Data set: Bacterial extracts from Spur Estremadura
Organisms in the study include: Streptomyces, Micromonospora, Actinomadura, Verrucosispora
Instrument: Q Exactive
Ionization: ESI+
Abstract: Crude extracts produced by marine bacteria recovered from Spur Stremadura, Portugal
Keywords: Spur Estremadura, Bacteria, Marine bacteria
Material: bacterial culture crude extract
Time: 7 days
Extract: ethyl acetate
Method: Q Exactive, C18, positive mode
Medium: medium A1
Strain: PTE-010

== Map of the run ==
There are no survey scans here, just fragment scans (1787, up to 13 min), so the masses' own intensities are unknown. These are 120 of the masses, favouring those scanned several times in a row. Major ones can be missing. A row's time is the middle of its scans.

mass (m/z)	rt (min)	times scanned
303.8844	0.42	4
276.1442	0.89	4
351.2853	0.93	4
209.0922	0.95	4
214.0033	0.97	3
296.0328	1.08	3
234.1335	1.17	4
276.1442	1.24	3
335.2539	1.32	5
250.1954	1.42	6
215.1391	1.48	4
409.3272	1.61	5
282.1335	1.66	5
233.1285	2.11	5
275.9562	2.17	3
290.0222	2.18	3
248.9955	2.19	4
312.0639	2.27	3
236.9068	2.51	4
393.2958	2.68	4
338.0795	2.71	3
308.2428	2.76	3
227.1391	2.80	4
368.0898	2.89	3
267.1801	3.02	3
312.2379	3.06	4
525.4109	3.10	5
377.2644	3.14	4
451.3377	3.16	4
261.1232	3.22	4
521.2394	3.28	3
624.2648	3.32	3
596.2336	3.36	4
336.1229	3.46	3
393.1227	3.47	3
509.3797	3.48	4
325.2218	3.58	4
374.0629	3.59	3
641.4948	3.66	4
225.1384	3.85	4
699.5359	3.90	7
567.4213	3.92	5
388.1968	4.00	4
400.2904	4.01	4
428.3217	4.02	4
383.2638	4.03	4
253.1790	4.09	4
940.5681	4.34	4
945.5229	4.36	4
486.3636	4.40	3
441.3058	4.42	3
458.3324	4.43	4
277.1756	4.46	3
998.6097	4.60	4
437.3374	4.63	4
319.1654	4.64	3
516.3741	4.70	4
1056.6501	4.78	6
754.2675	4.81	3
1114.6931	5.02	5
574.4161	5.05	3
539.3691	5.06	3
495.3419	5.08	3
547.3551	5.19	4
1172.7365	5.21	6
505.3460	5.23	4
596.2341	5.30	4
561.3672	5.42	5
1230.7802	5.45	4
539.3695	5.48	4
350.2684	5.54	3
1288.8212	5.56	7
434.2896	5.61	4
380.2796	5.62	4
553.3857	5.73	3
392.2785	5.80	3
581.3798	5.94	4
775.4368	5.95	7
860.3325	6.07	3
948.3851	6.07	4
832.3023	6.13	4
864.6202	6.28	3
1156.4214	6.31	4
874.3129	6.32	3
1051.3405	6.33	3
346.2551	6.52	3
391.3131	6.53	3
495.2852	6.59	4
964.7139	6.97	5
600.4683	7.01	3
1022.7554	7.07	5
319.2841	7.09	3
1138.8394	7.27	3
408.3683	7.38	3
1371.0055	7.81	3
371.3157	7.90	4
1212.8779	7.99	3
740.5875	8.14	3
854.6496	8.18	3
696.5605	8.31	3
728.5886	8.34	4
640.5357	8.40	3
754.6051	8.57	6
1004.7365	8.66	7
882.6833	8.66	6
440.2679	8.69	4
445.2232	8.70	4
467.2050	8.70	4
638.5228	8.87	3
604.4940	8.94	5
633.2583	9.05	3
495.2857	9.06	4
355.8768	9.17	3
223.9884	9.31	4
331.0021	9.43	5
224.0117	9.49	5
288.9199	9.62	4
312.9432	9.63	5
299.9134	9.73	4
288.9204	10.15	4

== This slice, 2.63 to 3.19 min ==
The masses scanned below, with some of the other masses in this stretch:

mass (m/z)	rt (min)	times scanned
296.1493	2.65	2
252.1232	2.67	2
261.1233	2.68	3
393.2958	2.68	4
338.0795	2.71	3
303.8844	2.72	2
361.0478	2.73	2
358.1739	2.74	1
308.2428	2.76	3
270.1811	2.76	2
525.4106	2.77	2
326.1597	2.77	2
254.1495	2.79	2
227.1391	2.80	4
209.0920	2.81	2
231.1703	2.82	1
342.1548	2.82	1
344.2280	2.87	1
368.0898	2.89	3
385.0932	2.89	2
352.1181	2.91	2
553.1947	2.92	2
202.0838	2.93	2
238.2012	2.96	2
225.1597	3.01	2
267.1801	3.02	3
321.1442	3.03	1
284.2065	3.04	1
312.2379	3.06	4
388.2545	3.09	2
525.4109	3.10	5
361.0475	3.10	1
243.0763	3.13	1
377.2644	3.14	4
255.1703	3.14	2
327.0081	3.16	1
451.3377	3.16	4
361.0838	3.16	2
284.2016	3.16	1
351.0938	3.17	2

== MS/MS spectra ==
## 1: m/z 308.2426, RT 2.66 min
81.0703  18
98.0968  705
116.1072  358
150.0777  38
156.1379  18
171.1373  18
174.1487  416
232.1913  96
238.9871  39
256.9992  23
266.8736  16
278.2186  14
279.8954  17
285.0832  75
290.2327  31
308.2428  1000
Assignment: Ion C15H34NO5+, likely [M+H]+ of C15H33NO5; structure open. Class: Organooxygen compounds.

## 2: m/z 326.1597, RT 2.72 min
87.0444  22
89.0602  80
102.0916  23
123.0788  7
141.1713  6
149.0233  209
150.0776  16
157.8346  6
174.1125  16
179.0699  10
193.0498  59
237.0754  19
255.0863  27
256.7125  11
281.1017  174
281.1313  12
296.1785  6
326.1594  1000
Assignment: Fragment formulas: 281.1017 C14H17O6+, 149.0233 C8H5O3+. Ion formula C16H24NO6+; adduct and structure open.

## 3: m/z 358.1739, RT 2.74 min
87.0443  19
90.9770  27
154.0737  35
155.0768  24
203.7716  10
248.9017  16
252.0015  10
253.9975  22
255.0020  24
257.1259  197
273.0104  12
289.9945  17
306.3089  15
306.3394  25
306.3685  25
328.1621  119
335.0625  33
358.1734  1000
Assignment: Mass differences fit CH2O to 328.1621. Ion formula probably C17H25N3NaO4+.

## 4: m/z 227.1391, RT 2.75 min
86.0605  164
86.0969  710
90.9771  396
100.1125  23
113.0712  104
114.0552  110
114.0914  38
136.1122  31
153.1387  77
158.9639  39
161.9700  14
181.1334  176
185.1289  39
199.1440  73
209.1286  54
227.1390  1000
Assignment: Assigned product ions: 181.1334 C10H17N2O+, 86.0969 C5H12N+. Ion C11H19N2O3+, likely [M+H]+ of C11H18N2O3; structure open. Class: Carboxylic acids and derivatives.
Chance of each structure for C11H18N2O3 [M+H]+:
  cyclo(L-Leu-L-4-Hyp), CC(C)CC1NC(=O)C2CC(O)CN2C1=O (9%)
  CCC(C)C1NC(=O)C2CC(O)CN2C1=O (8%)
  CC(C)CC1NC(=O)C2C(O)CCN2C1=O (7%)
  CC(C)CC1N=C(O)C2CCC(O)N2C1=O (3%)
  not listed (73%)

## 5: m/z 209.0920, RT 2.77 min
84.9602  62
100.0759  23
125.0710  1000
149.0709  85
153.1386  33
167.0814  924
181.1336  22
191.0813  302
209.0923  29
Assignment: Ion formula C10H13N2O3+; adduct and structure open. Class: Benzene and substituted derivatives.

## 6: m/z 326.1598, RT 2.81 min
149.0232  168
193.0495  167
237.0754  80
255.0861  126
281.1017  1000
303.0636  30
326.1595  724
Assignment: Fragments: 281.1017 C14H17O6+, 149.0232 C8H5O3+. Ion formula C16H24NO6+; adduct and structure open.

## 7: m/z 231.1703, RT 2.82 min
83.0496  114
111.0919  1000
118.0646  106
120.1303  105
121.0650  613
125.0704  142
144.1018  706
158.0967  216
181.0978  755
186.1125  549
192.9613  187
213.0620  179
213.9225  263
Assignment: Mass differences fit C2H7N to 186.1125. Assigned product ions: 186.1125 C9H16NO3+, 144.1018 C7H14NO2+, 121.0650 C8H9O+, 111.0919 C6H11N2+. Ion formula probably C11H23N2O3+.
Chance of each structure for C11H22N2O3 [M+H]+:
  1,3-dimorpholin-4-ylpropan-2-ol, OC(CN1CCOCC1)CN1CCOCC1 (17%)
  not listed (83%)

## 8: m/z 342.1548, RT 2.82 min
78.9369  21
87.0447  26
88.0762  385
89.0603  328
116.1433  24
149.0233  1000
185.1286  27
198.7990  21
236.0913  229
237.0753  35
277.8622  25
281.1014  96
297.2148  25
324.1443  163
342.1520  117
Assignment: Ion C16H24NO7+, likely [M+H]+ of C16H23NO7; structure open. Class: Benzene and substituted derivatives.
Chance of each structure for C16H23NO7 [M+H]+:
  O=C(OCCNCCO)c1ccccc1C(=O)OCCOCCO (in silico) (14%)
  O=C(OCCNCCO)c1ccc(C(=O)OCCOCCO)cc1 (in silico) (3%)
  not listed (83%)

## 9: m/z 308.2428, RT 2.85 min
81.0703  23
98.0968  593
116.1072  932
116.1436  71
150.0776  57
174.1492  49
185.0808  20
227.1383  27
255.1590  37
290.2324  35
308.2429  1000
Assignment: Fragments: 116.1436 C7H18N+, 116.1072 C6H14NO+, 98.0968 C6H12N+. Ion C15H34NO5+, likely [M+H]+ of C15H33NO5; structure open. Class: Organooxygen compounds.

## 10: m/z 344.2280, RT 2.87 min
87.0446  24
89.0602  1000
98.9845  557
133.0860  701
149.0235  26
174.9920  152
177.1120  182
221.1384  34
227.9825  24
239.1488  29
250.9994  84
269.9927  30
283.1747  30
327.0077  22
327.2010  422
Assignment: C14H30O8, seen as [M+NH4]+; assigned to heptaethylene glycol, OCCOCCOCCOCCOCCOCCOCCO. Class: Organooxygen compounds.
Chance of each structure for C14H30O8 [M+NH4]+:
  heptaethylene glycol, OCCOCCOCCOCCOCCOCCOCCO (94%)
  not listed (6%)

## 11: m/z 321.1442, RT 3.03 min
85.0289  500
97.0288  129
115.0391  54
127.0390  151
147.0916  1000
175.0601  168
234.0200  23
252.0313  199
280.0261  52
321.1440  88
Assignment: Ion C16H21N2O5+, likely [M+H]+ of C16H20N2O5; structure open. Class: Nucleoside and nucleotide analogues.
Chance of each structure for C16H20N2O5 [M+H]+:
  CC(=O)OC1C(O)C(CO)OC1n1cnc2cc(C)c(C)cc21 (in silico) (13%)
  not listed (87%)

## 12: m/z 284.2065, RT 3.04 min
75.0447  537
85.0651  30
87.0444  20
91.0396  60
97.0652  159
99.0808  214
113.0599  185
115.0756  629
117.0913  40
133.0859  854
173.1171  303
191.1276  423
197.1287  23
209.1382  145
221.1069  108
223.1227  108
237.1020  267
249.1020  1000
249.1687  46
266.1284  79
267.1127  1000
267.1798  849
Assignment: Mass differences fit NH3 to 267.1798. Ion C12H30NO6+, likely [M+NH4]+ of C12H26O6; structure open.

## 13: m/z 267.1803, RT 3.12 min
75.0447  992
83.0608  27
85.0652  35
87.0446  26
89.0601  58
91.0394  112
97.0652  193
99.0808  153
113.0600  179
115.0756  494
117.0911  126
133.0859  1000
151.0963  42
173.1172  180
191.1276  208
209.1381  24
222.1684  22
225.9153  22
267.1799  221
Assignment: Elutes with scan 12, and together they fit one molecule, C12H26O6, as [M+NH4]+ there and [M+H]+ here. That would make the ion C12H27O6+.

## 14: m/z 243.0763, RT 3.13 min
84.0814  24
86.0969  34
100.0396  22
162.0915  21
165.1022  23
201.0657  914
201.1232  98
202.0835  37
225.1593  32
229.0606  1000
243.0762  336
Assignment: Assigned ions: 229.0606 C12H9N2O3+, 201.0657 C11H9N2O2+. Ion C13H11N2O3+, likely [M+H]+ of C13H10N2O3; structure open.
Chance of each structure for C13H10N2O3 [M+H]+:
  methyl 4-oxo-1,5-dihydropyrido[3,2-b]indole-2-carboxylate, COC(=O)c1cc(=O)c2[nH]c3ccccc3c2[nH]1 (7%)
  Begonanline, COC(=O)c1nccc2c1[nH]c1ccc(O)cc12 (6%)
  methyl 5-oxo-2,9-dihydropyrido[3,4-b]indole-3-carboxylate, COC(=O)c1cc2c(c[nH]1)[nH]c1cccc(=O)c12 (5%)
  4-hydroxy-1-methoxycarbonyl-beta-carboline, COC(=O)c1ncc(O)c2c1[nH]c1ccccc12 (4%)
  methyl 6-hydroxy-9H-pyrido[3,4-b]indole-3-carboxylate, COC(=O)c1cc2c(cn1)[nH]c1ccc(O)cc12 (4%)
  not listed (74%)

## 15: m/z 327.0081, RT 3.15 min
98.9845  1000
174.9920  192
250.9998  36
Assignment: Ion formula probably C9H19Cl3O4P+.

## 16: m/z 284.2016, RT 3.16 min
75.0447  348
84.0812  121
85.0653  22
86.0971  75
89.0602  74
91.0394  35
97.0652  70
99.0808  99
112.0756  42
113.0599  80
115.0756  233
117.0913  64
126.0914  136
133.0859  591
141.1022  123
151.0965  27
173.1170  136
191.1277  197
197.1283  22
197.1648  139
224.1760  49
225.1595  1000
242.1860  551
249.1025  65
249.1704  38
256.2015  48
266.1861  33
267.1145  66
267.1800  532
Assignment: Fragments with one fitting formula: 97.0652 C6H9O+, 86.0971 C5H12N+, 84.0812 C5H10N+, 75.0447 C3H7O2+.

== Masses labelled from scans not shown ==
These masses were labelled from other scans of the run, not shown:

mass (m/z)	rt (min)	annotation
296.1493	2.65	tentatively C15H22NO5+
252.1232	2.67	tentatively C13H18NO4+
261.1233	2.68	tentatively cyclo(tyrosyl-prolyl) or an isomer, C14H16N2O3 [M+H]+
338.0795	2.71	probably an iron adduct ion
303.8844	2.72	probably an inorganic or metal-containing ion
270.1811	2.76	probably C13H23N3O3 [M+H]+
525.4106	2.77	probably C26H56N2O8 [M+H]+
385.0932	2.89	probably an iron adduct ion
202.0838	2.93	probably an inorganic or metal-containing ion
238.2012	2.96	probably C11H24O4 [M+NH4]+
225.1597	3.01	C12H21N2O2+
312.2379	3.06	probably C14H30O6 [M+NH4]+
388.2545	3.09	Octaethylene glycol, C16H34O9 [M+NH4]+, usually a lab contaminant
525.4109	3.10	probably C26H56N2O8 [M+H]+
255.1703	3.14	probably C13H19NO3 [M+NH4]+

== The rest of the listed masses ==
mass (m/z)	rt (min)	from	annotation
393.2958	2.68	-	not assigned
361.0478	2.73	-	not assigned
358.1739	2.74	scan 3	tentatively C17H25N3NaO4+
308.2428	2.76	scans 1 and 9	probably C15H33NO5 [M+H]+
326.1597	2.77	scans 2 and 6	C16H24NO6+
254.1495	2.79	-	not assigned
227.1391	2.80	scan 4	probably C11H18N2O3 [M+H]+
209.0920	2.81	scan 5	C10H13N2O3+
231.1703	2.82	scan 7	tentatively C11H23N2O3+
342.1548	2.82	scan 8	probably C16H23NO7 [M+H]+
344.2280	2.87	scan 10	heptaethylene glycol, C14H30O8 [M+NH4]+, usually a lab contaminant
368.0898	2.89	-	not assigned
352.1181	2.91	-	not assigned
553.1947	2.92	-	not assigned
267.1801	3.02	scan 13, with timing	probably [M+H]+ of the molecule that gives 284.2065 (C12H26O6)
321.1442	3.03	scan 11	probably C16H20N2O5 [M+H]+
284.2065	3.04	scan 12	probably C12H26O6 [M+NH4]+
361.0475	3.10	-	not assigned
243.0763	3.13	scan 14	probably C13H10N2O3 [M+H]+
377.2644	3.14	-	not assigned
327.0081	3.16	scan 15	tentatively C9H19Cl3O4P+
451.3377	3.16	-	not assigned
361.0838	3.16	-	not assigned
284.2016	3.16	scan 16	not assigned
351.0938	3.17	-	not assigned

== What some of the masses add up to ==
- At 3.04 min, 2 masses probably come from one molecule, C12H26O6: 284.2065 [M+NH4]+ and 267.1801 [M+H]+.